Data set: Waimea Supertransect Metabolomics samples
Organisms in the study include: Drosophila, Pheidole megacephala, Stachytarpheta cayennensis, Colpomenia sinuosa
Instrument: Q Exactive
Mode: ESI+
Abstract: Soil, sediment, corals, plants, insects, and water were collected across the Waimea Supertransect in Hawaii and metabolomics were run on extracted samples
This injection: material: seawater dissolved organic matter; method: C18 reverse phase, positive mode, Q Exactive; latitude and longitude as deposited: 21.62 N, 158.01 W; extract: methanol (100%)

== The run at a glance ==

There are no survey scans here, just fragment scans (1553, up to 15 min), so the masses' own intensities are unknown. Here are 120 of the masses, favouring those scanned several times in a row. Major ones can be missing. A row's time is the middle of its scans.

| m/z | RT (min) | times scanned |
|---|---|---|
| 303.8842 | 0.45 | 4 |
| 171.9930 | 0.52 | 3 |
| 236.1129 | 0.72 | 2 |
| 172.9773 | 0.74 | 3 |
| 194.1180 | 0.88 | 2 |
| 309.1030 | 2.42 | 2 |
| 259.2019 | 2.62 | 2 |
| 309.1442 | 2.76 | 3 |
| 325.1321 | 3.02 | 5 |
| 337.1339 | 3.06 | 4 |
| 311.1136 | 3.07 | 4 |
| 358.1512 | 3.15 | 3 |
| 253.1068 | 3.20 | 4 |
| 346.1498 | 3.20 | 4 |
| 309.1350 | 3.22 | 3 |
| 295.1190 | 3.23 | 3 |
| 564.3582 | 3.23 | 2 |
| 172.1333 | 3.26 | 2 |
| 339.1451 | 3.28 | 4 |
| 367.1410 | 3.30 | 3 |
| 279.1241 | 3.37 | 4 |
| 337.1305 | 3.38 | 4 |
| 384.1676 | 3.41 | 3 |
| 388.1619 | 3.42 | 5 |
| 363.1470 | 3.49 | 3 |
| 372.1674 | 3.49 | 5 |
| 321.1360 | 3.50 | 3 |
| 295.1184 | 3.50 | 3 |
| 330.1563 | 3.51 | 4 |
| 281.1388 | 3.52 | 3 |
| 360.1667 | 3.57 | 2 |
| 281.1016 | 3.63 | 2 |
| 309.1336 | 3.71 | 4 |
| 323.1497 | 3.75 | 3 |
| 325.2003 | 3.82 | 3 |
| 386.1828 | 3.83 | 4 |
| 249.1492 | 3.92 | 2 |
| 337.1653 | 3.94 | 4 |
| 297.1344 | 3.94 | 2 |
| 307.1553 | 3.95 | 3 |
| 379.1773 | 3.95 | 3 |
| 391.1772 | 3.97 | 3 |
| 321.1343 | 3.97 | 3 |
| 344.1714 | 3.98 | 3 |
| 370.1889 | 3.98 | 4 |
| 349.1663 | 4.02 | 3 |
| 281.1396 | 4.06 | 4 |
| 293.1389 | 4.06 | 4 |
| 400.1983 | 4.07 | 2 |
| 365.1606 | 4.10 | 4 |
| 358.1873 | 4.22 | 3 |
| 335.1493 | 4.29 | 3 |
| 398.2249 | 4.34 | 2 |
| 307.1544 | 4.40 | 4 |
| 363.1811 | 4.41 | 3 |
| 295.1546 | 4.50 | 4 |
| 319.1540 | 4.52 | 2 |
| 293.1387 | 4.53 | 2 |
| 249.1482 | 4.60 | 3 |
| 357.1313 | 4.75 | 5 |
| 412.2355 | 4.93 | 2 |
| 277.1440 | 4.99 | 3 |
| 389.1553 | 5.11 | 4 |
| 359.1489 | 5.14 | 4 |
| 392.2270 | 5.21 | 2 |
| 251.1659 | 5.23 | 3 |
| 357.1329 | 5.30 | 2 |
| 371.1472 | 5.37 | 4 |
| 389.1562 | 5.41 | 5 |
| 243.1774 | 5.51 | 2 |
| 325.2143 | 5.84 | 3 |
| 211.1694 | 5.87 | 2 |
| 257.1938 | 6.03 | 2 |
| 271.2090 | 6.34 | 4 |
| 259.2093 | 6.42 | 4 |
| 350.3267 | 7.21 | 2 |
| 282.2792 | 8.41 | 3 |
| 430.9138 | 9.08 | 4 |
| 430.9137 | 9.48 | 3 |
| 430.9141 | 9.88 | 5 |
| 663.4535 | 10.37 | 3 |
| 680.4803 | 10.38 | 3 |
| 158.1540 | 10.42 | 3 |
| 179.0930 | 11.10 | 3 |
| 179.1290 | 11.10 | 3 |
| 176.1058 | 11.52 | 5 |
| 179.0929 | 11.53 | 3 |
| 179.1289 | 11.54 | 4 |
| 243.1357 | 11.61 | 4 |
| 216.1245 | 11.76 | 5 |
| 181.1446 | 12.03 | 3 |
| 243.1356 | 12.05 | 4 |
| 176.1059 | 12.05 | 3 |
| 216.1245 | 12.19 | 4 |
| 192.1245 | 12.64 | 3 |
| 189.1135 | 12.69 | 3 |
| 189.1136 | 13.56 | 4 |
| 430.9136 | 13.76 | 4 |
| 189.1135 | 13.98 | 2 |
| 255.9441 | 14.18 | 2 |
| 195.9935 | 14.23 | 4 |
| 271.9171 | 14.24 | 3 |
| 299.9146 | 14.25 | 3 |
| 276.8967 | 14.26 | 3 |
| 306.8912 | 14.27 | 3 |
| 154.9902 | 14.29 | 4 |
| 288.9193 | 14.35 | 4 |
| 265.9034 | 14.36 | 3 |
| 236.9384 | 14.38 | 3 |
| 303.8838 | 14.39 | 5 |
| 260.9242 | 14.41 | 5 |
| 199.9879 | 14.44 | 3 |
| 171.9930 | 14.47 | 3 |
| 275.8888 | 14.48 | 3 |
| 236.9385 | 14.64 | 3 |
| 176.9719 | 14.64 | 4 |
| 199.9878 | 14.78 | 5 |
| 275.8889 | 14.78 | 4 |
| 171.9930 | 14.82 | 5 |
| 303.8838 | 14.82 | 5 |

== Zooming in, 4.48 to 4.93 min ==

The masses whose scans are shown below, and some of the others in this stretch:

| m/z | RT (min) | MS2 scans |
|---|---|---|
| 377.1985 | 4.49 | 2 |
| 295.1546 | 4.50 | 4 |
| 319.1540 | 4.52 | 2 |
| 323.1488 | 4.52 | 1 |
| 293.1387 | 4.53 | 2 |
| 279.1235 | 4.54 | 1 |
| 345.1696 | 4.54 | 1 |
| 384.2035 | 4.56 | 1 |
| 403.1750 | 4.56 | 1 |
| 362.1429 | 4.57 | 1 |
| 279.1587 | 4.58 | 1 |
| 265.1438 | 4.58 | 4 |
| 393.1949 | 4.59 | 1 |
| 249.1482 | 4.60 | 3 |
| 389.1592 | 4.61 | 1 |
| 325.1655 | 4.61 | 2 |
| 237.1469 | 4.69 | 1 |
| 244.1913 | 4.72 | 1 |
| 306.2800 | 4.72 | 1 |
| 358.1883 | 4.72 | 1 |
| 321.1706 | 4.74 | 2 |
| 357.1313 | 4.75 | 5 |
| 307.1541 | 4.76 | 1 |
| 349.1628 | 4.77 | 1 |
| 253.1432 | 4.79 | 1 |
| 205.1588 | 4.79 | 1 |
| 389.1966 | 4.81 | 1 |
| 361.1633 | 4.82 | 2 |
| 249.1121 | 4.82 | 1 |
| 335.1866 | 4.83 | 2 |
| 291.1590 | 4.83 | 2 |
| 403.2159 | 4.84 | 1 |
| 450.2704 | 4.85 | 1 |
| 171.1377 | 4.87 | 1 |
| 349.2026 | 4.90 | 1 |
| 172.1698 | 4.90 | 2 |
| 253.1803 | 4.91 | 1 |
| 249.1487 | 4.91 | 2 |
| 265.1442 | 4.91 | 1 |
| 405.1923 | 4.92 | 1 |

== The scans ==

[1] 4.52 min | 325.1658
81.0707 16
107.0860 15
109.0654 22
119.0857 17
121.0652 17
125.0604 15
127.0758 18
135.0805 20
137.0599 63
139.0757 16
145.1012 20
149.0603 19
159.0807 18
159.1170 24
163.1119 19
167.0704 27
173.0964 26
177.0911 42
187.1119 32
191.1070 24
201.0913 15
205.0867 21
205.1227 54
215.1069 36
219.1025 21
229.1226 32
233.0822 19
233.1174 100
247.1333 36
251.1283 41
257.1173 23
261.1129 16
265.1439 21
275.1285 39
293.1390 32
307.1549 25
C17H25O6+; most likely C17H24O6 as [M+H]+. No structure assigned. Estimated probability 0.84.
Peak formulas, by exact mass: 307.1549 C17H23O5+ loss of H2O | 293.1390 C16H21O5+ loss of CH4O | 275.1285 C16H19O4+ | 265.1439 C15H21O4+ loss of C2H4O2 | 261.1129 C15H17O4+ | 257.1173 C16H17O3+ | 251.1283 C14H19O4+ loss of C3H6O2 | 247.1333 C15H19O3+ loss of C2H6O3 | 233.1174 C14H17O3+ loss of C3H8O3 | 229.1226 C15H17O2+ | 219.1025 C13H15O3+ loss of C4H10O3 | 215.1069 C14H15O2+ | 205.1227 C13H17O2+ loss of C4H8O4 | 205.0867 C12H13O3+ loss of C5H12O3 | 191.1070 C12H15O2+ loss of C5H10O4 | 187.1119 C13H15O+ loss of C4H10O5 | 177.0911 C11H13O2+ loss of C6H12O4 | 173.0964 C12H13O+ loss of C5H12O5 | 167.0704 C9H11O3+ loss of C8H14O3 | 163.1119 C11H15O+ loss of C6H10O5 | 159.1170 C12H15+ loss of C5H10O6 | 159.0807 C11H11O+ loss of C6H14O5 | 149.0603 C9H9O2+ loss of C8H16O4 | 145.1012 C11H13+ loss of C6H12O6 | 139.0757 C8H11O2+ loss of C9H14O4 | 137.0599 C8H9O2+ loss of C9H16O4 | 135.0805 C9H11O+ loss of C8H14O5 | 127.0758 C7H11O2+ loss of C10H14O4 | 125.0604 C7H9O2+ | 121.0652 C8H9O+ | 119.0857 C9H11+ | 109.0654 C7H9O+ | 107.0860 C8H11+ | 81.0707 C6H9+

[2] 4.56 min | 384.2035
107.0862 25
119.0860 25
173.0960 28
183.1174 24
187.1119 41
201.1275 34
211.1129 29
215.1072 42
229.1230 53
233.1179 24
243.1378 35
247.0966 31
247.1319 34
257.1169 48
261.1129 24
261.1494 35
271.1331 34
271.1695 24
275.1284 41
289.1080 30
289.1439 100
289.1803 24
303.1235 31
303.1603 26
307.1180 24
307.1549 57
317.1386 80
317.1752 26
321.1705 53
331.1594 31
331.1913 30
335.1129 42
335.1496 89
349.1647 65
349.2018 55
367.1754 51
Likely metal adduct ion. Estimated probability 0.76.

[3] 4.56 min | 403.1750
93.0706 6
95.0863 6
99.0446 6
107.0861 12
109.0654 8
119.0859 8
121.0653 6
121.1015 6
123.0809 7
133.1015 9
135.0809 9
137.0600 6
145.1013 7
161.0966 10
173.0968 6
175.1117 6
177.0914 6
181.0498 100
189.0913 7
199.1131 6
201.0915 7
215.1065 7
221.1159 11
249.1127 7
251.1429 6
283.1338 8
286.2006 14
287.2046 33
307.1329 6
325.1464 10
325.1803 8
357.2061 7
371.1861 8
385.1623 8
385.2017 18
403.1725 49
The ion is C22H27O7+. Estimated probability 0.97.
Peak formulas, by exact mass: 403.1725 C22H27O7+ (precursor) | 325.1803 C21H25O3+ loss of CH2O4 | 307.1329 C20H19O3+ | 283.1338 C18H19O3+ loss of C4H8O4 | 251.1429 C18H19O+ loss of C4H8O6 | 249.1127 C14H17O4+ loss of C8H10O3 | 215.1065 C14H15O2+ loss of C8H12O5 | 201.0915 C13H13O2+ | 199.1131 C14H15O+ | 189.0913 C12H13O2+ | 181.0498 C9H9O4+ | 177.0914 C11H13O2+ | 175.1117 C12H15O+ | 173.0968 C12H13O+ | 161.0966 C11H13O+ | 145.1013 C11H13+ | 137.0600 C8H9O2+ | 135.0809 C9H11O+ | 133.1015 C10H13+ | 123.0809 C8H11O+ | 121.1015 C9H13+ | 121.0653 C8H9O+ | 119.0859 C9H11+ | 109.0654 C7H9O+ | 107.0861 C8H11+ | 99.0446 C5H7O2+ | 95.0863 C7H11+ | 93.0706 C7H9+

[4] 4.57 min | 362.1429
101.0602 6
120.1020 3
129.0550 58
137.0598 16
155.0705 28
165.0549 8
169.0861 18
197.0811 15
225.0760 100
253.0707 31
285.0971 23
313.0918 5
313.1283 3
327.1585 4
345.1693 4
Tentative formulas, best first: C13H25NNaO9+ 0.08. Fragments with one fitting formula: 129.0550 C6H9O3+, 101.0602 C5H9O2+.

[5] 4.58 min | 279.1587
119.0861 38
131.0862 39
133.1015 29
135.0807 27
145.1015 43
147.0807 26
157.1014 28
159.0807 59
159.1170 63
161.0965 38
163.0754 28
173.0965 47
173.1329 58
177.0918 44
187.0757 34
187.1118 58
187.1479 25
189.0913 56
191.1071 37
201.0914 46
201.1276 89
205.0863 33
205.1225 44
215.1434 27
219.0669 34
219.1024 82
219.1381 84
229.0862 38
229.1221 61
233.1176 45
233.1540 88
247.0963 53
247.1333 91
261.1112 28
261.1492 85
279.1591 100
The ion is C16H23O4+. Estimated probability 1.00.
Peak formulas, by exact mass: 279.1591 C16H23O4+ (precursor) | 261.1492 C16H21O3+ loss of H2O | 247.1333 C15H19O3+ loss of CH4O | 233.1540 C15H21O2+ loss of CH2O2 | 233.1176 C14H17O3+ loss of C2H6O | 229.1221 C15H17O2+ | 219.1381 C14H19O2+ loss of C2H4O2 | 219.1024 C13H15O3+ loss of C3H8O | 215.1434 C15H19O+ loss of CH2O2 + H2O | 205.1225 C13H17O2+ loss of C3H6O2 | 205.0863 C12H13O3+ loss of C4H10O | 201.1276 C14H17O+ loss of C2H6O3 | 201.0914 C13H13O2+ | 191.1071 C12H15O2+ loss of C4H8O2 | 189.0913 C12H13O2+ loss of C4H10O2 | 187.1479 C14H19+ loss of C2H4O4 | 187.1118 C13H15O+ loss of C3H8O3 | 177.0918 C11H13O2+ loss of C5H10O2 | 173.1329 C13H17+ loss of C3H6O4 | 173.0965 C12H13O+ loss of C4H10O3 | 163.0754 C10H11O2+ loss of C6H12O2 | 161.0965 C11H13O+ loss of C5H10O3 | 159.1170 C12H15+ loss of C4H8O4 | 159.0807 C11H11O+ loss of C5H12O3 | 157.1014 C12H13+ loss of C4H10O4 | 147.0807 C10H11O+ loss of C6H12O3 | 145.1015 C11H13+ loss of C5H10O4 | 135.0807 C9H11O+ loss of C7H12O3 | 133.1015 C10H13+ loss of C6H10O4 | 131.0862 C10H11+ loss of C6H12O4 | 119.0861 C9H11+ loss of C7H12O4

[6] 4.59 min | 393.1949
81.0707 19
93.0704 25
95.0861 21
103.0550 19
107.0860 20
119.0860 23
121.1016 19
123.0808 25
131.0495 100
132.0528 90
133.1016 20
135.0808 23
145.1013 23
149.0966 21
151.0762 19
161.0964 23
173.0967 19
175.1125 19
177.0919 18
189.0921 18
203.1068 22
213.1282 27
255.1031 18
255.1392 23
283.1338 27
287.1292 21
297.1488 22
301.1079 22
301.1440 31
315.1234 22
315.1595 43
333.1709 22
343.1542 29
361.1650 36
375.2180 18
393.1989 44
Fragments with one fitting formula: 151.0762 C9H11O2+, 149.0966 C10H13O+, 145.1013 C11H13+, 135.0808 C9H11O+, 133.1016 C10H13+, 123.0808 C8H11O+, 121.1016 C9H13+, 119.0860 C9H11+, 107.0860 C8H11+, 103.0550 C8H7+, 95.0861 C7H11+, 93.0704 C7H9+, 81.0707 C6H9+.

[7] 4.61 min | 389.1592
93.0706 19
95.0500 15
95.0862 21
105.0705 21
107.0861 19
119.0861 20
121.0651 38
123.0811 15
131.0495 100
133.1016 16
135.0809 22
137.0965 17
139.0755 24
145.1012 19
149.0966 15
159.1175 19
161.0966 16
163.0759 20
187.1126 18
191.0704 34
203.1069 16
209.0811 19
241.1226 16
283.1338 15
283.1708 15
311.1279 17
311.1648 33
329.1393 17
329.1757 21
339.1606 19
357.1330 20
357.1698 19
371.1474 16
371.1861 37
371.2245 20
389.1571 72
Tentative composition C19H26NaO7+. This scan alone may not settle the call. Estimated probability 0.60.
Peak formulas, by exact mass: 389.1571 C19H26NaO7+ (precursor) | 371.1474 C19H24NaO6+ loss of H2O | 357.1330 C18H22NaO6+ loss of CH4O | 329.1393 C19H21O5+ | 311.1279 C19H19O4+ | 283.1338 C18H19O3+ | 241.1226 C16H17O2+ | 209.0811 C11H13O4+ loss of C8H13NaO3 | 203.1069 C13H15O2+ loss of C6H11NaO5 | 191.0704 C11H11O3+ loss of C8H15NaO4 | 187.1126 C13H15O+ | 163.0759 C10H11O2+ | 161.0966 C11H13O+ | 159.1175 C12H15+ | 149.0966 C10H13O+ | 145.1012 C11H13+ | 139.0755 C8H11O2+ | 137.0965 C9H13O+ | 135.0809 C9H11O+ | 133.1016 C10H13+ | 131.0495 C9H7O+ | 123.0811 C8H11O+ | 121.0651 C8H9O+ | 119.0861 C9H11+ | 107.0861 C8H11+ | 105.0705 C8H9+ | 95.0862 C7H11+ | 95.0500 C6H7O+ | 93.0706 C7H9+

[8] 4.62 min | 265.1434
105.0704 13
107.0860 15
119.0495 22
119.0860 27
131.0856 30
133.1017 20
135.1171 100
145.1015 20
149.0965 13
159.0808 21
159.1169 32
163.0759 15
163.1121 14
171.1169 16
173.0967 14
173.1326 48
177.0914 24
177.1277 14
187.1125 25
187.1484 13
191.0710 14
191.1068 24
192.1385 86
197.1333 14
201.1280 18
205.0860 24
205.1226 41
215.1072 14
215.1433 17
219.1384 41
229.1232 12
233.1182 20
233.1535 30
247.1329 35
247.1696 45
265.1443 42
C15H21O4+; most likely C15H20O4 as [M+H]+. No structure assigned. Estimated probability 0.80.
Peak formulas, by exact mass: 265.1443 C15H21O4+ (precursor) | 247.1329 C15H19O3+ loss of H2O | 233.1182 C14H17O3+ loss of CH4O | 229.1232 C15H17O2+ loss of 2 H2O | 219.1384 C14H19O2+ loss of CH2O2 | 215.1072 C14H15O2+ | 205.1226 C13H17O2+ loss of C2H4O2 | 205.0860 C12H13O3+ loss of C3H8O | 201.1280 C14H17O+ loss of CH2O2 + H2O | 191.1068 C12H15O2+ loss of C3H6O2 | 191.0710 C11H11O3+ loss of C4H10O | 187.1484 C14H19+ loss of CH2O4 | 187.1125 C13H15O+ loss of C2H6O3 | 177.1277 C12H17O+ loss of C3H4O3 | 177.0914 C11H13O2+ loss of C4H8O2 | 173.1326 C13H17+ loss of C2H4O4 | 173.0967 C12H13O+ loss of C3H8O3 | 171.1169 C13H15+ loss of C2H6O4 | 163.1121 C11H15O+ loss of C4H6O3 | 163.0759 C10H11O2+ loss of C5H10O2 | 159.1169 C12H15+ loss of C3H6O4 | 159.0808 C11H11O+ loss of C4H10O3 | 149.0965 C10H13O+ loss of C5H8O3 | 145.1015 C11H13+ loss of C4H8O4 | 135.1171 C10H15+ loss of C5H6O4 | 133.1017 C10H13+ loss of C5H8O4 | 131.0856 C10H11+ loss of C5H10O4 | 119.0860 C9H11+ loss of C6H10O4 | 119.0495 C8H7O+ loss of C7H14O3 | 107.0860 C8H11+ loss of C7H10O4 | 105.0704 C8H9+ loss of C7H12O4

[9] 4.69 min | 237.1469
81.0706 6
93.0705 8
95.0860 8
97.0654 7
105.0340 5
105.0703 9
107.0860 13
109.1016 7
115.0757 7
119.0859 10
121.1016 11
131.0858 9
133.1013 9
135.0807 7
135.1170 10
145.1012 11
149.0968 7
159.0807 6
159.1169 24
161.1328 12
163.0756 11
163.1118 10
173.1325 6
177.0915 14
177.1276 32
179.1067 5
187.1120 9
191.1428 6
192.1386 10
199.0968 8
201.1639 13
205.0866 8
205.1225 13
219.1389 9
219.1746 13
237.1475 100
Tentative composition C12H22NaO3+. Another ion of the same compound would help confirm this. Estimated probability 0.69.
Peak formulas, by exact mass: 237.1475 C12H22NaO3+ (precursor) | 177.1276 C12H17O+ | 163.1118 C11H15O+ | 161.1328 C12H17+ | 159.1169 C12H15+ | 149.0968 C10H13O+ | 145.1012 C11H13+ | 135.1170 C10H15+ | 135.0807 C9H11O+ | 133.1013 C10H13+ | 131.0858 C10H11+ | 121.1016 C9H13+ | 119.0859 C9H11+ | 115.0757 C6H11O2+ loss of C6H11NaO | 109.1016 C8H13+ loss of C4H9NaO3 | 107.0860 C8H11+ | 105.0703 C8H9+ | 97.0654 C6H9O+ loss of C6H13NaO2 | 95.0860 C7H11+ loss of C5H11NaO3 | 93.0705 C7H9+ | 81.0706 C6H9+ loss of C6H13NaO3

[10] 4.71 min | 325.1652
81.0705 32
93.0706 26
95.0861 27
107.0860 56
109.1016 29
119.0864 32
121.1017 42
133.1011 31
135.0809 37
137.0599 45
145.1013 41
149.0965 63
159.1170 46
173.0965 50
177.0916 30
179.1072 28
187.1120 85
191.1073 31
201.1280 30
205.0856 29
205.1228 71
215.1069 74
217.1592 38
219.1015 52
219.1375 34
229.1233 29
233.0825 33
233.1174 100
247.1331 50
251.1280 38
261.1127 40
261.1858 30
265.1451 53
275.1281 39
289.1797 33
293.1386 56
C17H25O6+; most likely C17H24O6 as [M+H]+. No structure assigned. Estimated probability 0.89.
Peak formulas, by exact mass: 293.1386 C16H21O5+ loss of CH4O | 275.1281 C16H19O4+ | 265.1451 C15H21O4+ loss of C2H4O2 | 261.1127 C15H17O4+ | 251.1280 C14H19O4+ loss of C3H6O2 | 247.1331 C15H19O3+ loss of C2H6O3 | 233.1174 C14H17O3+ loss of C3H8O3 | 229.1233 C15H17O2+ | 219.1015 C13H15O3+ loss of C4H10O3 | 217.1592 C15H21O+ loss of C2H4O5 | 215.1069 C14H15O2+ | 205.1228 C13H17O2+ loss of C4H8O4 | 201.1280 C14H17O+ loss of C3H8O5 | 191.1073 C12H15O2+ loss of C5H10O4 | 187.1120 C13H15O+ loss of C4H10O5 | 179.1072 C11H15O2+ loss of C6H10O4 | 177.0916 C11H13O2+ loss of C6H12O4 | 173.0965 C12H13O+ loss of C5H12O5 | 159.1170 C12H15+ loss of C5H10O6 | 149.0965 C10H13O+ loss of C7H12O5 | 145.1013 C11H13+ loss of C6H12O6 | 137.0599 C8H9O2+ loss of C9H16O4 | 135.0809 C9H11O+ loss of C8H14O5 | 133.1011 C10H13+ loss of C7H12O6 | 121.1017 C9H13+ | 119.0864 C9H11+ | 109.1016 C8H13+ | 107.0860 C8H11+ | 95.0861 C7H11+ | 93.0706 C7H9+ | 81.0705 C6H9+

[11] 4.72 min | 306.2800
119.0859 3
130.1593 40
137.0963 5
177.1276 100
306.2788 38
C20H36NO+; most likely C20H35NO as [M+H]+. No structure assigned. Estimated probability 0.78.
Peak formulas, by exact mass: 306.2788 C20H36NO+ (precursor) | 177.1276 C12H17O+ loss of C8H19N | 137.0963 C9H13O+ loss of C11H23N | 130.1593 C8H20N+ loss of C12H16O
Ranked candidates for C20H35NO [M+H]+: 2-tert-butyl-6-[(dibutylamino)methyl]-4-methylphenol, CCCCN(CCCC)Cc1cc(C)cc(C(C)(C)C)c1O, p=0.34 | 2-tert-butyl-4-[(dibutylamino)methyl]-6-methylphenol, CCCCN(CCCC)Cc1cc(C)c(O)c(C(C)(C)C)c1, p=0.04 | none of these, p=0.62

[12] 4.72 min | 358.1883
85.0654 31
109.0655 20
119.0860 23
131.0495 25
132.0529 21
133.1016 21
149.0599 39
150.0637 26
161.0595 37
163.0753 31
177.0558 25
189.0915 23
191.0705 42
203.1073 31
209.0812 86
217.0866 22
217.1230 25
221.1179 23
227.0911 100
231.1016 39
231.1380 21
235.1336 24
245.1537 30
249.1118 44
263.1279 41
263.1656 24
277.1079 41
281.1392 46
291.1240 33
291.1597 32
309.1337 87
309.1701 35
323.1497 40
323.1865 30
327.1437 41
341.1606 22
Fragments with one fitting formula: 133.1016 C10H13+, 119.0860 C9H11+, 109.0655 C7H9O+, 85.0654 C5H9O+.

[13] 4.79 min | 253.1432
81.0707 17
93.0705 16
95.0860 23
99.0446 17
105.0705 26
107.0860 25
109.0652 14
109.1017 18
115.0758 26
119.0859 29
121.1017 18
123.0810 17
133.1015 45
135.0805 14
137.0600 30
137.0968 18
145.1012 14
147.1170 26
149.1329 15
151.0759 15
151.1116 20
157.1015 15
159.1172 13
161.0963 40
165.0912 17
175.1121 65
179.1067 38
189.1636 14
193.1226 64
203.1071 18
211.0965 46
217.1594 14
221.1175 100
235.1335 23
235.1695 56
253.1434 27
The ion is C14H21O4+. Estimated probability 1.00.
Peak formulas, by exact mass: 253.1434 C14H21O4+ (precursor) | 235.1335 C14H19O3+ loss of H2O | 221.1175 C13H17O3+ loss of CH4O | 211.0965 C11H15O4+ loss of C3H6 | 203.1071 C13H15O2+ | 193.1226 C12H17O2+ loss of C2H4O2 | 179.1067 C11H15O2+ loss of C3H6O2 | 175.1121 C12H15O+ loss of C2H6O3 | 165.0912 C10H13O2+ loss of C4H8O2 | 161.0963 C11H13O+ loss of C3H8O3 | 159.1172 C12H15+ loss of C2H6O4 | 157.1015 C12H13+ | 151.1116 C10H15O+ loss of C4H6O3 | 151.0759 C9H11O2+ loss of C5H10O2 | 149.1329 C11H17+ loss of C3H4O4 | 147.1170 C11H15+ loss of C3H6O4 | 145.1012 C11H13+ loss of C3H8O4 | 137.0968 C9H13O+ loss of C5H8O3 | 137.0600 C8H9O2+ loss of C6H12O2 | 135.0805 C9H11O+ loss of C5H10O3 | 133.1015 C10H13+ loss of C4H8O4 | 123.0810 C8H11O+ loss of C6H10O3 | 121.1017 C9H13+ loss of C5H8O4 | 119.0859 C9H11+ loss of C5H10O4 | 115.0758 C6H11O2+ loss of C8H10O2 | 109.1017 C8H13+ loss of C6H8O4 | 109.0652 C7H9O+ loss of C7H12O3 | 107.0860 C8H11+ loss of C6H10O4 | 105.0705 C8H9+ loss of C6H12O4 | 99.0446 C5H7O2+ loss of C9H14O2 | 95.0860 C7H11+ loss of C7H10O4 | 93.0705 C7H9+ loss of C7H12O4 | 81.0707 C6H9+ loss of C8H12O4

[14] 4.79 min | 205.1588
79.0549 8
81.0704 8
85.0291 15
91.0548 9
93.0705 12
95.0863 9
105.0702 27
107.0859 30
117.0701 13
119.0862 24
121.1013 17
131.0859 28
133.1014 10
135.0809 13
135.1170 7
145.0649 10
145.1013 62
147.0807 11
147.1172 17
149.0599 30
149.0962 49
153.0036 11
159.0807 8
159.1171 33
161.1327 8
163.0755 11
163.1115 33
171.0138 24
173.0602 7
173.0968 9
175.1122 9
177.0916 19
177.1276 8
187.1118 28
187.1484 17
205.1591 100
The ion is C14H21O+. Estimated probability 1.00.
Peak formulas, by exact mass: 205.1591 C14H21O+ (precursor) | 187.1484 C14H19+ loss of H2O | 177.1276 C12H17O+ loss of C2H4 | 175.1122 C12H15O+ loss of C2H6 | 163.1115 C11H15O+ loss of C3H6 | 161.1327 C12H17+ loss of C2H4O | 159.1171 C12H15+ loss of C2H6O | 149.0962 C10H13O+ loss of C4H8 | 147.1172 C11H15+ loss of C3H6O | 147.0807 C10H11O+ loss of C4H10 | 145.1013 C11H13+ loss of C3H8O | 135.1170 C10H15+ loss of C4H6O | 135.0809 C9H11O+ loss of C5H10 | 133.1014 C10H13+ loss of C4H8O | 131.0859 C10H11+ loss of C4H10O | 121.1013 C9H13+ loss of C5H8O | 119.0862 C9H11+ loss of C5H10O | 117.0701 C9H9+ loss of C5H12O | 107.0859 C8H11+ loss of C6H10O | 105.0702 C8H9+ loss of C6H12O | 95.0863 C7H11+ loss of C7H10O | 93.0705 C7H9+ loss of C7H12O | 91.0548 C7H7+ loss of C7H14O | 81.0704 C6H9+ loss of C8H12O | 79.0549 C6H7+ loss of C8H14O

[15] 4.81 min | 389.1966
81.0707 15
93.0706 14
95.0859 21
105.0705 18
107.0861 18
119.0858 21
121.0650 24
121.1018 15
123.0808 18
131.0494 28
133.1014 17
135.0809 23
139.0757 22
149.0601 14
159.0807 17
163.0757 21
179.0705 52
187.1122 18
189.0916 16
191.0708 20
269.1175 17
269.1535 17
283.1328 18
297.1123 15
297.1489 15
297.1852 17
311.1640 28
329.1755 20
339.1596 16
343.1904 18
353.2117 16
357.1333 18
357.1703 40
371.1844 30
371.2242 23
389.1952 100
C22H29O6+; most likely C22H28O6 as [M+H]+. No structure assigned. Estimated probability 0.76.
Peak formulas, by exact mass: 389.1952 C22H29O6+ (precursor) | 357.1703 C21H25O5+ loss of CH4O | 343.1904 C21H27O4+ loss of CH2O2 | 339.1596 C21H23O4+ | 329.1755 C20H25O4+ loss of C2H4O2 | 311.1640 C20H23O3+ loss of C2H6O3 | 297.1852 C20H25O2+ loss of C2H4O4 | 297.1489 C19H21O3+ loss of C3H8O3 | 283.1328 C18H19O3+ loss of C4H10O3 | 269.1535 C18H21O2+ loss of C4H8O4 | 269.1175 C17H17O3+ loss of C5H12O3 | 191.0708 C11H11O3+ loss of C11H18O3 | 189.0916 C12H13O2+ | 187.1122 C13H15O+ | 179.0705 C10H11O3+ | 163.0757 C10H11O2+ | 159.0807 C11H11O+ | 149.0601 C9H9O2+ | 139.0757 C8H11O2+ | 135.0809 C9H11O+ | 133.1014 C10H13+ | 131.0494 C9H7O+ | 123.0808 C8H11O+ | 121.1018 C9H13+ | 121.0650 C8H9O+ | 119.0858 C9H11+ | 107.0861 C8H11+ | 105.0705 C8H9+ | 95.0859 C7H11+ | 93.0706 C7H9+ | 81.0707 C6H9+
Ranked candidates for C22H28O6 [M+H]+: Quassin, COC1=CC(C)C2CC3OC(=O)CC4C(C)=C(OC)C(=O)C(C2(C)C1=O)C34C, p=0.30 | none of these, p=0.70

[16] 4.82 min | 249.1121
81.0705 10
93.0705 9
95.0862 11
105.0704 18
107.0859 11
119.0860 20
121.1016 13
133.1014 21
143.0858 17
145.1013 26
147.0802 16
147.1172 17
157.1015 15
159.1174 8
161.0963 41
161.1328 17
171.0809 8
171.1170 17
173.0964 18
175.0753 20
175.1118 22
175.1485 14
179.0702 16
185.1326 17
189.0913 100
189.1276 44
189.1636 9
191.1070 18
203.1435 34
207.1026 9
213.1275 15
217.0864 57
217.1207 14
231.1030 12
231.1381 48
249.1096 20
The ion is C14H17O4+. Estimated probability 0.99.
Peak formulas, by exact mass: 231.1030 C14H15O3+ loss of H2O | 217.0864 C13H13O3+ loss of CH4O | 207.1026 C12H15O3+ loss of C2H2O | 191.1070 C12H15O2+ loss of C2H2O2 | 189.0913 C12H13O2+ loss of C2H4O2 | 179.0702 C10H11O3+ loss of C4H6O | 175.1118 C12H15O+ loss of C2H2O3 | 175.0753 C11H11O2+ loss of C3H6O2 | 173.0964 C12H13O+ loss of C2H4O3 | 171.1170 C13H15+ loss of CH2O4 | 171.0809 C12H11O+ loss of C2H6O3 | 161.1328 C12H17+ loss of C2O4 | 161.0963 C11H13O+ loss of C3H4O3 | 159.1174 C12H15+ loss of C2H2O4 | 157.1015 C12H13+ loss of C2H4O4 | 147.1172 C11H15+ loss of C3H2O4 | 147.0802 C10H11O+ loss of C4H6O3 | 145.1013 C11H13+ loss of C3H4O4 | 143.0858 C11H11+ loss of C3H6O4 | 133.1014 C10H13+ loss of C4H4O4 | 121.1016 C9H13+ loss of C5H4O4 | 119.0860 C9H11+ loss of C5H6O4 | 107.0859 C8H11+ loss of C6H6O4 | 105.0704 C8H9+ loss of C6H8O4 | 95.0862 C7H11+ loss of C7H6O4 | 93.0705 C7H9+ loss of C7H8O4 | 81.0705 C6H9+ loss of C8H8O4

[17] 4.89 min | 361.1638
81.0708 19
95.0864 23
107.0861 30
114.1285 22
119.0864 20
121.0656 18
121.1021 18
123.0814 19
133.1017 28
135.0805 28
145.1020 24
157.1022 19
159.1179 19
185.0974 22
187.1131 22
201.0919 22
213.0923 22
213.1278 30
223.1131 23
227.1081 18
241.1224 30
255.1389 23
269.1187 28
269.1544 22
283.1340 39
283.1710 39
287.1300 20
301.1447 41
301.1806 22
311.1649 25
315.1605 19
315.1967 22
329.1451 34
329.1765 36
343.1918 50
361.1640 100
The ion is C20H25O6+. Estimated probability 1.00.
Peak formulas, by exact mass: 361.1640 C20H25O6+ (precursor) | 315.1605 C19H23O4+ loss of CH2O2 | 301.1447 C18H21O4+ loss of C2H4O2 | 287.1300 C17H19O4+ loss of C3H6O2 | 283.1710 C19H23O2+ loss of CH2O4 | 283.1340 C18H19O3+ loss of C2H6O3 | 269.1544 C18H21O2+ loss of C2H4O4 | 269.1187 C17H17O3+ loss of C3H8O3 | 255.1389 C17H19O2+ loss of C3H6O4 | 241.1224 C16H17O2+ loss of C4H8O4 | 227.1081 C15H15O2+ loss of C5H10O4 | 223.1131 C16H15O+ loss of C4H10O5 | 213.1278 C15H17O+ loss of C5H8O5 | 213.0923 C14H13O2+ loss of C6H12O4 | 201.0919 C13H13O2+ loss of C7H12O4 | 187.1131 C13H15O+ loss of C7H10O5 | 185.0974 C13H13O+ loss of C7H12O5 | 159.1179 C12H15+ | 157.1022 C12H13+ | 145.1020 C11H13+ | 135.0805 C9H11O+ | 133.1017 C10H13+ | 123.0814 C8H11O+ | 121.1021 C9H13+ | 121.0656 C8H9O+ | 119.0864 C9H11+ | 107.0861 C8H11+ | 95.0864 C7H11+ | 81.0708 C6H9+

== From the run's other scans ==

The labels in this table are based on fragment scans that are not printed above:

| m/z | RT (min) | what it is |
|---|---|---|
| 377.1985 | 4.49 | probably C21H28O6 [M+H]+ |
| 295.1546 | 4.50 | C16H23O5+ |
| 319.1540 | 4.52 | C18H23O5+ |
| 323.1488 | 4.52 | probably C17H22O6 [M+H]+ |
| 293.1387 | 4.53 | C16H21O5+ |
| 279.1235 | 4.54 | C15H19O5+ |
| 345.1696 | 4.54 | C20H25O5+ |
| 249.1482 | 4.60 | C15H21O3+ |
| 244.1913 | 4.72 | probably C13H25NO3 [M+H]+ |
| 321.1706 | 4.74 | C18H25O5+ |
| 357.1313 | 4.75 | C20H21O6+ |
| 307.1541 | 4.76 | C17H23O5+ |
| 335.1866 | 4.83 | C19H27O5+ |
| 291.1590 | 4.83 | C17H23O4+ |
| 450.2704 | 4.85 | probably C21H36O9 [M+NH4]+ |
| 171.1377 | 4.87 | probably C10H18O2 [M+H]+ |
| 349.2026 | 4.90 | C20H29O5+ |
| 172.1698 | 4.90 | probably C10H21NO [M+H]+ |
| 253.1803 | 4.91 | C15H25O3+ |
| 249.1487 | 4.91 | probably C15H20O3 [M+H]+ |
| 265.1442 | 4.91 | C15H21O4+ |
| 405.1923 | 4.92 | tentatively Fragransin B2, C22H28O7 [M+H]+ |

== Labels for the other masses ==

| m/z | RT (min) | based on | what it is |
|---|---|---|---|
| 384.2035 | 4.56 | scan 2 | probably a metal adduct ion |
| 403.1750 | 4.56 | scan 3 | C22H27O7+ |
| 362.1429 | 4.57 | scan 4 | not assigned |
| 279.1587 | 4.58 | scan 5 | C16H23O4+ |
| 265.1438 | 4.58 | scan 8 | probably C15H20O4 [M+H]+ |
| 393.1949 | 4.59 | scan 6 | not assigned |
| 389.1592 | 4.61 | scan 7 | tentatively C19H26NaO7+ |
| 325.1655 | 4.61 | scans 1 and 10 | probably C17H24O6 [M+H]+ |
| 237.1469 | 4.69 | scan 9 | tentatively C12H22NaO3+ |
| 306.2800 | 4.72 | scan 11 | probably C20H35NO [M+H]+ |
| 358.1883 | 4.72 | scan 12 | not assigned |
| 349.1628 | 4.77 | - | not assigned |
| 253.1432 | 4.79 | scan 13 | C14H21O4+ |
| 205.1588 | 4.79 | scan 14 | C14H21O+ |
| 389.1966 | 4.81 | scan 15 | probably C22H28O6 [M+H]+ |
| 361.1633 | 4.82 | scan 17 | C20H25O6+ |
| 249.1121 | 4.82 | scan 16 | C14H17O4+ |
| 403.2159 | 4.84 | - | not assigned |